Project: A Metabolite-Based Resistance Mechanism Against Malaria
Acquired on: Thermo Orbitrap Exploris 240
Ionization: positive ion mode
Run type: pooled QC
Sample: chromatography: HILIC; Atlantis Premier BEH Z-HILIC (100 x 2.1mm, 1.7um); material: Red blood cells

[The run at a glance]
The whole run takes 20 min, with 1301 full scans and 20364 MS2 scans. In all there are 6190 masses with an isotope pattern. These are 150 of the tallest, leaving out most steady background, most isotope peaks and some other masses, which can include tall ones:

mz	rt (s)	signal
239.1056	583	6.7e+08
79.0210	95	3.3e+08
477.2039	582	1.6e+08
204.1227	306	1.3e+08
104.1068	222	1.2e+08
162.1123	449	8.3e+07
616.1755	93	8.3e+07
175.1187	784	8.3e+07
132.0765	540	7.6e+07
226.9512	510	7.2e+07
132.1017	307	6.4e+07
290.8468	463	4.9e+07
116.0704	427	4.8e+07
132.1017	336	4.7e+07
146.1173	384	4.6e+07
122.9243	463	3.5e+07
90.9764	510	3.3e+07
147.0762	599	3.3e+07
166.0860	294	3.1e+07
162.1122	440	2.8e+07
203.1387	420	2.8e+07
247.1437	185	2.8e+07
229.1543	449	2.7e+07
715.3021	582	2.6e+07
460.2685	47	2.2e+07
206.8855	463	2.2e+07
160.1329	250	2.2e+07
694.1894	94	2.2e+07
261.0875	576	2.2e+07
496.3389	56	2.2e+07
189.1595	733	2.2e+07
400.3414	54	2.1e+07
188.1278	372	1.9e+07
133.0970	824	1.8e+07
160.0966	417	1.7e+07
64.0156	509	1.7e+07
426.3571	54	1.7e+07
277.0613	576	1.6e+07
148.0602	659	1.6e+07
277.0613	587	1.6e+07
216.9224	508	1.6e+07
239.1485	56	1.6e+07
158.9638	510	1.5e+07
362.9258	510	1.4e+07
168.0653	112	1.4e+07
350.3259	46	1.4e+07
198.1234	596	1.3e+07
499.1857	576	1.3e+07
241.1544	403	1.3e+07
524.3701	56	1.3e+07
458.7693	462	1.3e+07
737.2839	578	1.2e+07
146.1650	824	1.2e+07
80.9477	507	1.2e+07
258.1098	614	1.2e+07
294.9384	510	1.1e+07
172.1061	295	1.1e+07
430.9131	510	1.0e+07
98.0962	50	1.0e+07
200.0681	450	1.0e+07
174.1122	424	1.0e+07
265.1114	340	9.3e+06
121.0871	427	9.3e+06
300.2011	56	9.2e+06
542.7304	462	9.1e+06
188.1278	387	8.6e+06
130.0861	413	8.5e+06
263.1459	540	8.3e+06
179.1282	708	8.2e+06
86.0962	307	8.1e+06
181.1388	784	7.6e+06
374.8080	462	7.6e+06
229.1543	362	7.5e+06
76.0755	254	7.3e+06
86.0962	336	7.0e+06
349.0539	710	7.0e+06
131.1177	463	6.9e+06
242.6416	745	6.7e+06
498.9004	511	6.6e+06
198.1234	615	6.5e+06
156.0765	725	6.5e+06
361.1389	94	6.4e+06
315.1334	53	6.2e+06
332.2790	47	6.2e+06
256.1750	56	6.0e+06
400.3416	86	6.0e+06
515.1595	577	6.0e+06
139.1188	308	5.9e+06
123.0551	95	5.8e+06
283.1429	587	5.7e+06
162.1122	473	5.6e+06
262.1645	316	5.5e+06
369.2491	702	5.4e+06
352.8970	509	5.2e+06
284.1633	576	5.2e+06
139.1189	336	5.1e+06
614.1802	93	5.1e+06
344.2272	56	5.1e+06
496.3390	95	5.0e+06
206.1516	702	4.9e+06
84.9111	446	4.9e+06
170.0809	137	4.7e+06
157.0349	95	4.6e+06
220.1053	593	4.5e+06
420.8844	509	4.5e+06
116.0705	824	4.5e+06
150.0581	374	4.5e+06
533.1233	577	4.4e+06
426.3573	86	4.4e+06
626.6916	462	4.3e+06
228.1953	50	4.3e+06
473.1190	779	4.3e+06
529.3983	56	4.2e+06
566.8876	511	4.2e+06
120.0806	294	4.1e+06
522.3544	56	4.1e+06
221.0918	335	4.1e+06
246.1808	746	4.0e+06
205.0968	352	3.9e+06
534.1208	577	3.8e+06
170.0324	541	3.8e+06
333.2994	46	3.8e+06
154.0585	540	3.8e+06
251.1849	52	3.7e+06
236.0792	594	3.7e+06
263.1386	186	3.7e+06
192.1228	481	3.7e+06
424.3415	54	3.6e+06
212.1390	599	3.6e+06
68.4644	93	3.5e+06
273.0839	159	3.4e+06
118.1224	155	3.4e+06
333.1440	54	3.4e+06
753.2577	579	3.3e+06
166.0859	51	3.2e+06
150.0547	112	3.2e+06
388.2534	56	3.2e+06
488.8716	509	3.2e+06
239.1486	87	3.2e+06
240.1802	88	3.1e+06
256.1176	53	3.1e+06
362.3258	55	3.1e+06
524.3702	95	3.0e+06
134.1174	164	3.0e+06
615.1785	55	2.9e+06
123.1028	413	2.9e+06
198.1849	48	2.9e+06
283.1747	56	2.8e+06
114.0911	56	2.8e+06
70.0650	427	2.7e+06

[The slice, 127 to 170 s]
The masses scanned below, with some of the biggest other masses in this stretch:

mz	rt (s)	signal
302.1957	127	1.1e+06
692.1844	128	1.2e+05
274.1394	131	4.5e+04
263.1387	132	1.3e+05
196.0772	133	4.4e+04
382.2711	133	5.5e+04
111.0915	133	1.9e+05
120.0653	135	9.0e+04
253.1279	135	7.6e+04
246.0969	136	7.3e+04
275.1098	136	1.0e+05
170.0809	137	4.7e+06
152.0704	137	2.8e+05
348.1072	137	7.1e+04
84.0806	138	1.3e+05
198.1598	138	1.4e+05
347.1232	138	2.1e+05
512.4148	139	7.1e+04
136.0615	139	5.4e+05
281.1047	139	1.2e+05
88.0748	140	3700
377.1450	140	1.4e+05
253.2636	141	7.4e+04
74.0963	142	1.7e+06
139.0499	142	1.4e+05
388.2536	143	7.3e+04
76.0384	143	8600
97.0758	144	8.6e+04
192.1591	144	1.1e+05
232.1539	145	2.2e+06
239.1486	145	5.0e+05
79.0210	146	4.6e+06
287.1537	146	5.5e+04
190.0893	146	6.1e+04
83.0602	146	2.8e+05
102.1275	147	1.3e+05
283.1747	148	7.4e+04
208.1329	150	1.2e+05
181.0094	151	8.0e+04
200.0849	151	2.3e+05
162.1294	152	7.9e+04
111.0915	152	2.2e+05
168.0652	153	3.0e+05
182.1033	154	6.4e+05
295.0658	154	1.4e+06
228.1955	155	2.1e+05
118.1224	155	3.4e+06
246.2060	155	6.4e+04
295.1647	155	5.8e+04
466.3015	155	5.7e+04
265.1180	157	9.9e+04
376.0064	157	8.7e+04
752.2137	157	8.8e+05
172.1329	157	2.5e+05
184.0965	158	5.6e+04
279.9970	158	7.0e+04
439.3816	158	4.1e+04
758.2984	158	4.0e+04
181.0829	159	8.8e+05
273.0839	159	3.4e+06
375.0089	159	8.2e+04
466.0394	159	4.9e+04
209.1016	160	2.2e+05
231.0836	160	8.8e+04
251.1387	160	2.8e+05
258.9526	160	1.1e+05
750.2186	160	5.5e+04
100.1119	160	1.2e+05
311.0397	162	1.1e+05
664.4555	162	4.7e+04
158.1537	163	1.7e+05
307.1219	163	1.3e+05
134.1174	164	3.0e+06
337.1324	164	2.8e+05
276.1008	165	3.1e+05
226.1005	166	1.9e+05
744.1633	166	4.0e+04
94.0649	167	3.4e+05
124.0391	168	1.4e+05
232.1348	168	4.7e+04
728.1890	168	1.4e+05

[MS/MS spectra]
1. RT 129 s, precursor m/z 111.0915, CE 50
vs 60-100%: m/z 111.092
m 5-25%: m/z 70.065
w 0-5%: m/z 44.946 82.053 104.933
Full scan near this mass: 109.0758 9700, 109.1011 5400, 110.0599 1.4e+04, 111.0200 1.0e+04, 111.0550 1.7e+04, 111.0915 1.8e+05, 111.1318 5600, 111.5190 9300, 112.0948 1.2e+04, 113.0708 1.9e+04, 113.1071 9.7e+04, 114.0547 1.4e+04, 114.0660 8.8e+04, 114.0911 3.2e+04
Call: Ion formula C6H11N2+; adduct and structure open. Estimated probability 0.99.
Fragment ions: 111.092 precursor; 70.065 C4H8N+ (C2H3N lost)

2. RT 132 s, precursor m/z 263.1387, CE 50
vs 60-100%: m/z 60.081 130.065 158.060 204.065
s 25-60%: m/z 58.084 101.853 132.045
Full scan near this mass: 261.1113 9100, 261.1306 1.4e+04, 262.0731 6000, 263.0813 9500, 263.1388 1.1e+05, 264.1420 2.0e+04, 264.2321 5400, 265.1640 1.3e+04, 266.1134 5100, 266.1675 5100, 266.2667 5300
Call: Ion formula C14H19N2O3+; adduct and structure open. Estimated probability 1.00.
Fragment ions: 204.065 C11H10NO3+ (C3H9N lost); 158.060 C10H8NO+; 132.045 C8H6NO+; 130.065 C9H8N+; 60.081 C3H10N+

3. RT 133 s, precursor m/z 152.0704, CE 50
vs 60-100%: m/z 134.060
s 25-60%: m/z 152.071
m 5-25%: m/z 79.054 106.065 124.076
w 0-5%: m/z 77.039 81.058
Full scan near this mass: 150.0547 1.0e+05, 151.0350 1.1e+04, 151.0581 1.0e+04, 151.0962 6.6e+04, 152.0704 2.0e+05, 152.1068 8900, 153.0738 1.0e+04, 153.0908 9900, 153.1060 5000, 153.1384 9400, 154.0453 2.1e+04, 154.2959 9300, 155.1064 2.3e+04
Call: Ion formula C8H10NO2+; adduct and structure open. Estimated probability 1.00.
Fragment ions: 152.071 precursor; 134.060 C8H8NO+ (H2O lost); 124.076 C7H10NO+ (CO lost); 106.065 C7H8N+ (CH2O2 lost); 79.054 C6H7+ (C2H3NO2 lost); 77.039 C6H5+ (C2H5NO2 lost)

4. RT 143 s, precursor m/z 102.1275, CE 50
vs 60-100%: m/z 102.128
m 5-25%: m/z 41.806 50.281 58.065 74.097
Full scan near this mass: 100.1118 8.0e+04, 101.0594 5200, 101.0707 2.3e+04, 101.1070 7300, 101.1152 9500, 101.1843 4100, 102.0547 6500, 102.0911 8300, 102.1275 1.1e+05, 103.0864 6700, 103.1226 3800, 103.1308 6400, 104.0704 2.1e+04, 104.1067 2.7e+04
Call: Likely formula C6H15N ([M+H]+, ion C6H16N+). Estimated probability 0.91.
Candidates for C6H15N [M+H]+, with the chance of each: Triethylamine, CCN(CC)CC: 0.45; other: 0.55
Fragment ions: 102.128 precursor; 74.097 C4H12N+ (C2H4 lost); 58.065 C3H8N+ (C3H8 lost)

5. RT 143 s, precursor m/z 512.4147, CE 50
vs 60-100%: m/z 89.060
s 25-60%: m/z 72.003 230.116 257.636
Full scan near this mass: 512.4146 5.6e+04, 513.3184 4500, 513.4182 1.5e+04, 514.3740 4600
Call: Tentative composition C26H58NO8+. Estimated probability 0.56.
Candidates for C26H54O8 [M+NH4]+, with the chance of each: Dodecylheptaglycol, CCCCCCCCCCCCOCCOCCOCCOCCOCCOCCOCCO: 0.15; other: 0.85
Fragment ions: 89.060 C4H9O2+

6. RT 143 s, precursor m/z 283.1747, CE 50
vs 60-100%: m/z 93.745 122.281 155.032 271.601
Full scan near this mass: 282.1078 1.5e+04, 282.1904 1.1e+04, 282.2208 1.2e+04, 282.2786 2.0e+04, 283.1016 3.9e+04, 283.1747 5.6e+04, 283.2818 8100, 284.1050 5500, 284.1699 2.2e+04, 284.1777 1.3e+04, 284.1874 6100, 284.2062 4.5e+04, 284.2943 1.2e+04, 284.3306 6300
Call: Tentative composition C12H27O7+. A better scan would help confirm this. Some main peaks are unassigned, so the spectrum may be mixed.

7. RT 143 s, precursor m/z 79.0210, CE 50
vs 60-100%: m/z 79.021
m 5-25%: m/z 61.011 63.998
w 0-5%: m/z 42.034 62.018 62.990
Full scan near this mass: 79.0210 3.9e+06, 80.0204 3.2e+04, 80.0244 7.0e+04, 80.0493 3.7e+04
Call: Likely Dimethyl sulfoxide, C[S+](C)[O-] (C2H6OS, [M+H]+). Estimated probability 0.89.
Candidates for C2H6OS [M+H]+, with the chance of each: Dimethyl sulfoxide, C[S+](C)[O-]: 0.89; other: 0.11
Fragment ions: 79.021 precursor; 62.990 CH3OS+ (CH4 lost); 61.011 C2H5S+ (H2O lost)

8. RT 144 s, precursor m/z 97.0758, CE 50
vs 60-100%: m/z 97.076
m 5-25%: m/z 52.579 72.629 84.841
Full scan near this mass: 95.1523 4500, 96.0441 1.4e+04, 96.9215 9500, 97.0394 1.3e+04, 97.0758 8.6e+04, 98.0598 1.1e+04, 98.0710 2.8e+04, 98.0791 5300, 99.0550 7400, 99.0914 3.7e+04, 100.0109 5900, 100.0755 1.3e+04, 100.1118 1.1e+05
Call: Ion formula C5H9N2+; adduct and structure open. A better scan would help confirm this.

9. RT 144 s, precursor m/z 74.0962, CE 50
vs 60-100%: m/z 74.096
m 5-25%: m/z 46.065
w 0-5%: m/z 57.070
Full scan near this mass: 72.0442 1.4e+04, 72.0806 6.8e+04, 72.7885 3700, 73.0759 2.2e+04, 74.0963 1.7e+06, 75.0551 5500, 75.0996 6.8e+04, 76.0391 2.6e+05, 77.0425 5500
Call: Ion formula C4H12N+; adduct and structure open. Possibly formed in the source. Estimated probability 1.00.
Fragment ions: 74.096 precursor; 57.070 C4H9+ (NH3 lost); 46.065 C2H8N+ (C2H4 lost)

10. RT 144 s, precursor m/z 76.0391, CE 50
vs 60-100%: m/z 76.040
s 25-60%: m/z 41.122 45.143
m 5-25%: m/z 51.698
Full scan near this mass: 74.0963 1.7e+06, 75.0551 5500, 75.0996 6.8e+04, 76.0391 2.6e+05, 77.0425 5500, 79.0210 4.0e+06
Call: Tentative composition C2H6NO2+. A better scan would help confirm this.

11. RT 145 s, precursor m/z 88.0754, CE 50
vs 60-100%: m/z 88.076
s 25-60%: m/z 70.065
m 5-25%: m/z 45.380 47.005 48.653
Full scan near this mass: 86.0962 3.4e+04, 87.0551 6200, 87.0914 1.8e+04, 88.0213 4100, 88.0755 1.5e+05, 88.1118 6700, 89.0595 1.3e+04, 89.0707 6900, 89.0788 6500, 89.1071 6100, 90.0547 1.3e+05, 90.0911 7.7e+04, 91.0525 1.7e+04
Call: Ion formula C4H10NO+; adduct and structure open. A better scan would help confirm this. Estimated probability 0.98.
Candidates for C4H9NO [M+H]+, with the chance of each: 2-(1-Aziridinyl)ethanol, OCCN1CC1: 0.22; 3-aminobut-3-en-2-ol, C=C(N)C(C)O: 0.05; (1-methylaziridin-2-yl)methanol, CN1CC1CO: 0.04; other: 0.69
Fragment ions: 88.076 precursor; 70.065 C4H8N+ (H2O lost)

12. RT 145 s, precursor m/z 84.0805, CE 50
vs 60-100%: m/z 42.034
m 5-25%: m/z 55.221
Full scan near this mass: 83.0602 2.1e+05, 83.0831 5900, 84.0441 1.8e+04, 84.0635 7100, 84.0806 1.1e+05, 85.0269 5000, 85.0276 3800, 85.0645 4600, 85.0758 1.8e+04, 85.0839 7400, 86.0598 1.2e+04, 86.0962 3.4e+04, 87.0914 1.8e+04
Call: Likely formula C5H9N ([M+H]+, ion C5H10N+). A better scan would help confirm this. Estimated probability 0.70.
Candidates for C5H9N [M+H]+, with the chance of each: Pentanenitrile, CCCCC#N: 0.14; Isovaleronitrile, CC(C)CC#N: 0.06; other: 0.80
Fragment ions: 42.034 C2H4N+ (C3H6 lost)

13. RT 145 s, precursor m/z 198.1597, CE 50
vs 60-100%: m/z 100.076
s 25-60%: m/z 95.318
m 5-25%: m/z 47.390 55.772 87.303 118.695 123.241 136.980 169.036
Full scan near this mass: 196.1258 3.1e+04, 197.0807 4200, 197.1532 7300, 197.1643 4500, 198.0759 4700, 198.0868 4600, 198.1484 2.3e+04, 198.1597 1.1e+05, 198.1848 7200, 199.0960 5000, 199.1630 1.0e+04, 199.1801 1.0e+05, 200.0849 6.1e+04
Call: Tentative composition C10H20N3O+. Some main peaks are unassigned, so the spectrum may be mixed.

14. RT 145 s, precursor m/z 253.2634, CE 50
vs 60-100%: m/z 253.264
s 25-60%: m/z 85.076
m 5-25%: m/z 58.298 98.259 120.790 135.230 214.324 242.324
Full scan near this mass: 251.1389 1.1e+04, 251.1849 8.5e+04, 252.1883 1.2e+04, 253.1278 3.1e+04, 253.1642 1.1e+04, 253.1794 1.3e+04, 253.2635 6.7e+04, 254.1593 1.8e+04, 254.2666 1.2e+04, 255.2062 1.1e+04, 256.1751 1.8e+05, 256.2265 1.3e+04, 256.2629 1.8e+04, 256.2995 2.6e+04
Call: Tentative composition C16H33N2+. A better scan would help confirm this.

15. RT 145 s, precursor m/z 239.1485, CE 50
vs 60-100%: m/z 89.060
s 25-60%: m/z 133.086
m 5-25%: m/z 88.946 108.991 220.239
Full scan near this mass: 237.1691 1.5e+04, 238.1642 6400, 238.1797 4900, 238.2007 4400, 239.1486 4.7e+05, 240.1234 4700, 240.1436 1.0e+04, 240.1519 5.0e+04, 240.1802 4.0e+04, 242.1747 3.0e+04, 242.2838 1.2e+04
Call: [M+H]+ of C10H22O6; best candidate, uncertain: pentaethylene glycol, OCCOCCOCCOCCOCCO. Estimated probability 0.52.
Candidates for C10H22O6 [M+H]+, with the chance of each: pentaethylene glycol, OCCOCCOCCOCCOCCO: 0.52; other: 0.48
Fragment ions: 133.086 C6H13O3+; 89.060 C4H9O2+

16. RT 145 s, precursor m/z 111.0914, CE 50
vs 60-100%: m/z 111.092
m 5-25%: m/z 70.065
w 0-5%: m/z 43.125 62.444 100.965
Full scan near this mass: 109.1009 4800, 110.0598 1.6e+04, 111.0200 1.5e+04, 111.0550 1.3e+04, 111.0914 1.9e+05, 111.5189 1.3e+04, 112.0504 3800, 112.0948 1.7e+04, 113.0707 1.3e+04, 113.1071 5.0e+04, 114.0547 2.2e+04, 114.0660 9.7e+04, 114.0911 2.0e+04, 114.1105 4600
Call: Ion formula C6H11N2+; adduct and structure open. A better scan would help confirm this. Estimated probability 0.97.
Fragment ions: 111.092 precursor; 70.065 C4H8N+ (C2H3N lost)

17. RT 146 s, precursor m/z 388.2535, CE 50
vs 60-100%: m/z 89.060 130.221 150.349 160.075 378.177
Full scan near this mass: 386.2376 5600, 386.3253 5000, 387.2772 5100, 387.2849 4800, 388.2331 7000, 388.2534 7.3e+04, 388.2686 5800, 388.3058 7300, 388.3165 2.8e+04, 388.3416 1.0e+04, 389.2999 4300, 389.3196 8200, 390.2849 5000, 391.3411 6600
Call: Tentative composition C16H38NO9+. Some main peaks are unassigned, so the spectrum may be mixed.

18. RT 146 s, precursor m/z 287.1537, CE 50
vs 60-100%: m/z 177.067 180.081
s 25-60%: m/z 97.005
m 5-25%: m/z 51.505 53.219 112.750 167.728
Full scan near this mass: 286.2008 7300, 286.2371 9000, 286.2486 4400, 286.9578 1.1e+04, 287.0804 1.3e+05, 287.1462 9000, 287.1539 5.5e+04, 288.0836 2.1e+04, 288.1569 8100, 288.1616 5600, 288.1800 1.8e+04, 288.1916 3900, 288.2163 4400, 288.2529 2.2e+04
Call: Tentative composition C20H19N2+. A better scan would help confirm this. Some main peaks are unassigned, so the spectrum may be mixed. The spectrum may be mixed.

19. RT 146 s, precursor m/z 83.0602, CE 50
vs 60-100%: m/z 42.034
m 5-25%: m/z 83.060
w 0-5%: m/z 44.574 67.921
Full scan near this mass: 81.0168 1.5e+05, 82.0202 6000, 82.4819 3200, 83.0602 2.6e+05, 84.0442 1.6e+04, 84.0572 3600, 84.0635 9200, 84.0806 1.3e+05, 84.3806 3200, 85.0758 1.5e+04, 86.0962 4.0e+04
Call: Ion formula C4H7N2+; adduct and structure open. A better scan would help confirm this. Estimated probability 0.98.
Fragment ions: 83.060 precursor; 42.034 C2H4N+ (C2H3N lost)

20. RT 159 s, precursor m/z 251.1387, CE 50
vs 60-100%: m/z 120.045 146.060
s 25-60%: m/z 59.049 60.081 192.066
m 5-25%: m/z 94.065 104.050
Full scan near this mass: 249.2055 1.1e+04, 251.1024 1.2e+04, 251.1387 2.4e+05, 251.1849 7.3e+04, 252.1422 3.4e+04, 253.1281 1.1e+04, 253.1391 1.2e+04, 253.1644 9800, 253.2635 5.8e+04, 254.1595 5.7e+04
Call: Ion formula C13H19N2O3+; adduct and structure open. Estimated probability 0.99.
Fragment ions: 192.066 C10H10NO3+ (C3H9N lost); 146.060 C9H8NO+; 120.045 C7H6NO+; 94.065 C6H8N+; 60.081 C3H10N+; 59.049 C3H7O+

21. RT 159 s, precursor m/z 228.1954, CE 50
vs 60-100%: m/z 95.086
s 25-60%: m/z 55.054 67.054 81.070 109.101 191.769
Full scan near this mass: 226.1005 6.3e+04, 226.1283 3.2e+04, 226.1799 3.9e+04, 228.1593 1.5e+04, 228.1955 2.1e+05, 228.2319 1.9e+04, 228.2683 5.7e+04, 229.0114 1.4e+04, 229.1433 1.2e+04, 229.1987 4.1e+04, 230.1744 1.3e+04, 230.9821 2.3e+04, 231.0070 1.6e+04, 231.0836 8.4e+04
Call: Ion formula C13H26NO2+; adduct and structure open. Estimated probability 1.00.
Fragment ions: 109.101 C8H13+; 95.086 C7H11+; 81.070 C6H9+; 67.054 C5H7+; 55.054 C4H7+

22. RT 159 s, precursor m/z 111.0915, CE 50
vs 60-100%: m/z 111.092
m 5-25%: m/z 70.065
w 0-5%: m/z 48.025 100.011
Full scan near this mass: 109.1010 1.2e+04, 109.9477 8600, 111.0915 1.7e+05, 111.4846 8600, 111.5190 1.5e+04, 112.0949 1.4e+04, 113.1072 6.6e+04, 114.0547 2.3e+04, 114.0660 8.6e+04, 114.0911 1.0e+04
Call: Ion formula C6H11N2+; adduct and structure open. Estimated probability 0.99.
Fragment ions: 111.092 precursor; 70.065 C4H8N+ (C2H3N lost)

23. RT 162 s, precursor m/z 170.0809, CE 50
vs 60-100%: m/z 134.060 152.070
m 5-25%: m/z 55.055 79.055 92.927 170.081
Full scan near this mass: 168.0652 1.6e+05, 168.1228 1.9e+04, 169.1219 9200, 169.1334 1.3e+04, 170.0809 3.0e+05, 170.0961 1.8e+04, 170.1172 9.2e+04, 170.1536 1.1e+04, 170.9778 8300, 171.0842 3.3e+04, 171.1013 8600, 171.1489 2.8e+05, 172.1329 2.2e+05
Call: Likely formula C8H11NO3 ([M+H]+, ion C8H12NO3+). Estimated probability 0.85.
Candidates for C8H11NO3 [M+H]+, with the chance of each: pyridoxine, Cc1ncc(CO)c(CO)c1O: 0.47; Norepinephrine, NCC(O)c1ccc(O)c(O)c1: 0.03; other: 0.50
Fragment ions: 170.081 precursor; 152.070 C8H10NO2+ (H2O lost); 134.060 C8H8NO+ (2 H2O lost); 79.055 C6H7+ (C2H5NO3 lost); 55.055 C4H7+

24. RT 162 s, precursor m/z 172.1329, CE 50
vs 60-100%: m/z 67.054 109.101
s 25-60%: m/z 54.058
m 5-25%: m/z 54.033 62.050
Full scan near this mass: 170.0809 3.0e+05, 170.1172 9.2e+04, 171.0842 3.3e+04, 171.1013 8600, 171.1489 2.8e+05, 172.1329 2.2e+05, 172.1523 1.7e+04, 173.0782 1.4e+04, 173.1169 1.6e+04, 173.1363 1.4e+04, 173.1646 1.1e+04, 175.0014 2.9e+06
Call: Ion formula C9H18NO2+; adduct and structure open. Estimated probability 0.99.
Fragment ions: 109.101 C8H13+ (CH5NO2 lost); 67.054 C5H7+

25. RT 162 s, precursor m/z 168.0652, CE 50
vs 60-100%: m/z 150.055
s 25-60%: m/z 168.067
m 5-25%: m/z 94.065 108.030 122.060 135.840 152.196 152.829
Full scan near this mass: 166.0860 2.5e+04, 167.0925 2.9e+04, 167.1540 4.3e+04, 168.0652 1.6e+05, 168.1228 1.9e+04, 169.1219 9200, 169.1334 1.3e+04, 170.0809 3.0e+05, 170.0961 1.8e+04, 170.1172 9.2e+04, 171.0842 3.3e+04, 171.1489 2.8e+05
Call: Likely formula C8H9NO3 ([M+H]+, ion C8H10NO3+). Estimated probability 0.96.
Candidates for C8H9NO3 [M+H]+, with the chance of each: Pyridoxal, Cc1ncc(CO)c(C=O)c1O: 0.14; other: 0.86
Fragment ions: 168.067 precursor; 150.055 C8H8NO2+ (H2O lost); 122.060 C7H8NO+ (CH2O2 lost); 94.065 C6H8N+ (C2H2O3 lost)

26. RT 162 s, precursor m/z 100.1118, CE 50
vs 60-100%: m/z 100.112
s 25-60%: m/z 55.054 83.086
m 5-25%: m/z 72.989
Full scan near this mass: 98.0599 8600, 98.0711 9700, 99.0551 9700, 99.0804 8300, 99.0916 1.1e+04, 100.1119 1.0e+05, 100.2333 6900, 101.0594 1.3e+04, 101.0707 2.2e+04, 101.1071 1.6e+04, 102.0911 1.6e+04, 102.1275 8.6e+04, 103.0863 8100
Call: Ion formula C6H14N+; adduct and structure open. Estimated probability 1.00.
Fragment ions: 100.112 precursor; 83.086 C6H11+ (NH3 lost); 55.054 C4H7+ (C2H7N lost)

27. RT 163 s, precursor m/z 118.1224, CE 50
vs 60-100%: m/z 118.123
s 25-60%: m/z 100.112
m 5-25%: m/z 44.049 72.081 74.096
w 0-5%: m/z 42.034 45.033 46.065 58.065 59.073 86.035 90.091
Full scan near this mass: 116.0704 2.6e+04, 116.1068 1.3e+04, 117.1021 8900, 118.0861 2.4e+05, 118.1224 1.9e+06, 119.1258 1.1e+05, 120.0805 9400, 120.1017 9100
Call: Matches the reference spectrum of N,N-Diethylethanolamine. Formula C6H15NO, ion [M+H]+, structure CCN(CC)CCO.
Fragment ions: 118.123 precursor; 100.112 C6H14N+ (H2O lost); 74.096 C4H12N+ (C2H4O lost); 72.081 C4H10N+ (C2H6O lost); 45.033 C2H5O+ (C4H11N lost); 44.049 C2H6N+ (C4H10O lost)

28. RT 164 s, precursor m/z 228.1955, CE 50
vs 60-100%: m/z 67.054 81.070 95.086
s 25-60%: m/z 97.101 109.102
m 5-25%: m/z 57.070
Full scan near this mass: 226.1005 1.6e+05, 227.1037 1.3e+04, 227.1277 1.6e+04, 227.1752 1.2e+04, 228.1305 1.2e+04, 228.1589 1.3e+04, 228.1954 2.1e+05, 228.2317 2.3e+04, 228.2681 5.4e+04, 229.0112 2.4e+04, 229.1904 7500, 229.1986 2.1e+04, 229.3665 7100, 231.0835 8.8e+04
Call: Ion formula C13H26NO2+; adduct and structure open. Estimated probability 1.00.
Fragment ions: 109.102 C8H13+; 97.101 C7H13+; 95.086 C7H11+; 81.070 C6H9+; 67.054 C5H7+; 57.070 C4H9+

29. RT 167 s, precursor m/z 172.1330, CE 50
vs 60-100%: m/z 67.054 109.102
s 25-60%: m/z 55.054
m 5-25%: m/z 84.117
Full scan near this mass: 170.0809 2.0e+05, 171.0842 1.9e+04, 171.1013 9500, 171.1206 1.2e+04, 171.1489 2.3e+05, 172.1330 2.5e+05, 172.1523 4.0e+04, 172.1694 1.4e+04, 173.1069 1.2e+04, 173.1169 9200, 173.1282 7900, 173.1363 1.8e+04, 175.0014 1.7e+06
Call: Ion formula C9H18NO2+; adduct and structure open. Estimated probability 1.00.
Fragment ions: 109.102 C8H13+ (CH5NO2 lost); 67.054 C5H7+; 55.054 C4H7+

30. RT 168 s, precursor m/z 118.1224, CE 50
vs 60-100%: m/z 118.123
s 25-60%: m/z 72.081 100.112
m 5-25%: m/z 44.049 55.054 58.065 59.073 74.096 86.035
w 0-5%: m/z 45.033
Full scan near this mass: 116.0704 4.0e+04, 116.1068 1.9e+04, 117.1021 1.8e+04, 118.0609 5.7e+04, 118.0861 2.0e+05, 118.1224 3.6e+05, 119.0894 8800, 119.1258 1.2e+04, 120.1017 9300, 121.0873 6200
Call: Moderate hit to N,N-Diethylethanolamine, C(C)N(CC)CCO; C6H15NO as [M+H]+. The formula is firmer than the structure. Alternative with the same formula: CCCNCCCO.
Fragment ions: 118.123 precursor; 100.112 C6H14N+ (H2O lost); 74.096 C4H12N+ (C2H4O lost); 72.081 C4H10N+ (C2H6O lost); 45.033 C2H5O+ (C4H11N lost); 44.049 C2H6N+ (C4H10O lost)

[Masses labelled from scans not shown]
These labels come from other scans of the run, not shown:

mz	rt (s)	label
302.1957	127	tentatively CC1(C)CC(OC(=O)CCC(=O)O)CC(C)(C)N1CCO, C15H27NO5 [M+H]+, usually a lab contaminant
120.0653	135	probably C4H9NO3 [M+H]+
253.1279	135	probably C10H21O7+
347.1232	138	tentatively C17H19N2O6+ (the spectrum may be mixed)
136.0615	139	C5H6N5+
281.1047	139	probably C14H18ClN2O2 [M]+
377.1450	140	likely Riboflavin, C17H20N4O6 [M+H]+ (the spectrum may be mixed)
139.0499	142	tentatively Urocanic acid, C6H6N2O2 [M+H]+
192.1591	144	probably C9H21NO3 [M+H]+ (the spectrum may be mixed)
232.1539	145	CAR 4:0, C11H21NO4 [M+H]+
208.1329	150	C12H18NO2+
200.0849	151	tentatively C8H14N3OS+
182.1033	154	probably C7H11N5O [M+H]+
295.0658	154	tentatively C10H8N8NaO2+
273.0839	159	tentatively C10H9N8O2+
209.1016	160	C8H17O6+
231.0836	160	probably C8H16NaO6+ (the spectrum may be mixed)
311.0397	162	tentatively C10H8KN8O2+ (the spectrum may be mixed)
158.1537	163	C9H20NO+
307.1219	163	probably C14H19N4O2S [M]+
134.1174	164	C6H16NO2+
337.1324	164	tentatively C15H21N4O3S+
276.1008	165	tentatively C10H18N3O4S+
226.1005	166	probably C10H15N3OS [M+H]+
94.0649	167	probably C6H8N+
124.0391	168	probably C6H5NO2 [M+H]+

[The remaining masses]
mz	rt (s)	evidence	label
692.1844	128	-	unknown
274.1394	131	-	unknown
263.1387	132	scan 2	C14H19N2O3+
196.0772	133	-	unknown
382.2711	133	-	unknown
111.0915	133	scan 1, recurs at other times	C6H11N2+ (perhaps background, or a peak's tail)
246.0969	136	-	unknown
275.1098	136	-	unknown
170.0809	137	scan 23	probably C8H11NO3 [M+H]+
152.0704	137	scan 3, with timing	probably [M+H-H2O]+ of the molecule that gives 170.0809 (C8H11NO3)
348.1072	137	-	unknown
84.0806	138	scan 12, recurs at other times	probably C5H9N [M+H]+ (perhaps background, or a peak's tail)
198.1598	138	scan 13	tentatively C10H20N3O+ (the spectrum may be mixed)
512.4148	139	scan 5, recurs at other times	tentatively C26H58NO8+ (perhaps background, or a peak's tail)
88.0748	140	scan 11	probably C4H10NO+
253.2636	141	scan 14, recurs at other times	tentatively C16H33N2+ (perhaps background, or a peak's tail)
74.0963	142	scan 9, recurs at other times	C4H12N+ (perhaps background, or a peak's tail)
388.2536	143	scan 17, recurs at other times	tentatively C16H38NO9+ (the spectrum may be mixed) (perhaps background, or a peak's tail)
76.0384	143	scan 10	tentatively C2H6NO2+
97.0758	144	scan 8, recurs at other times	probably C5H9N2+ (perhaps background, or a peak's tail)
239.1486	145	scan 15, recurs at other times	tentatively pentaethylene glycol, C10H22O6 [M+H]+, usually a lab contaminant (perhaps background, or a peak's tail)
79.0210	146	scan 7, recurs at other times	likely Dimethyl sulfoxide, C2H6OS [M+H]+, usually a lab contaminant (perhaps background, or a peak's tail)
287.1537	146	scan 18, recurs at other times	tentatively C20H19N2+ (the spectrum may be mixed) (perhaps background, or a peak's tail)
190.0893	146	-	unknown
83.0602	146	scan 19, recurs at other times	probably C4H7N2+ (perhaps background, or a peak's tail)
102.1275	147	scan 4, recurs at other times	probably C6H15N [M+H]+ (perhaps background, or a peak's tail)
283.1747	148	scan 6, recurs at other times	tentatively C12H27O7+ (the spectrum may be mixed) (perhaps background, or a peak's tail)
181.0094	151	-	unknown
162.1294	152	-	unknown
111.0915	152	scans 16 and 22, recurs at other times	probably C6H11N2+ (perhaps background, or a peak's tail)
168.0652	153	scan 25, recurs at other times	probably C8H9NO3 [M+H]+ (perhaps background, or a peak's tail)
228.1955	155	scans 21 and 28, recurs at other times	C13H26NO2+ (perhaps background, or a peak's tail)
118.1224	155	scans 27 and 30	putatively N,N-Diethylethanolamine, C6H15NO [M+H]+, usually a lab contaminant
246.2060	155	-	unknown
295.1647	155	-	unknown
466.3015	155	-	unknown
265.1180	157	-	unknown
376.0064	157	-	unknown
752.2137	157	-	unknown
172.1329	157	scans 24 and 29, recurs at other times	C9H18NO2+ (perhaps background, or a peak's tail)
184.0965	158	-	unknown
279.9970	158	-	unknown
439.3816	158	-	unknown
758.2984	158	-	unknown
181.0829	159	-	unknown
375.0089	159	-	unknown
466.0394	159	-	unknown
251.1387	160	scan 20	C13H19N2O3+
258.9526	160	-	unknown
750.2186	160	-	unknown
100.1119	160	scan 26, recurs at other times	C6H14N+ (perhaps background, or a peak's tail)
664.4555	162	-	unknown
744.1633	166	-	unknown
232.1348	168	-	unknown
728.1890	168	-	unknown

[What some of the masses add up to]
- At 137 s, 2 masses probably come from one molecule, C8H11NO3: 170.0809 [M+H]+ and 152.0704 [M+H-H2O]+.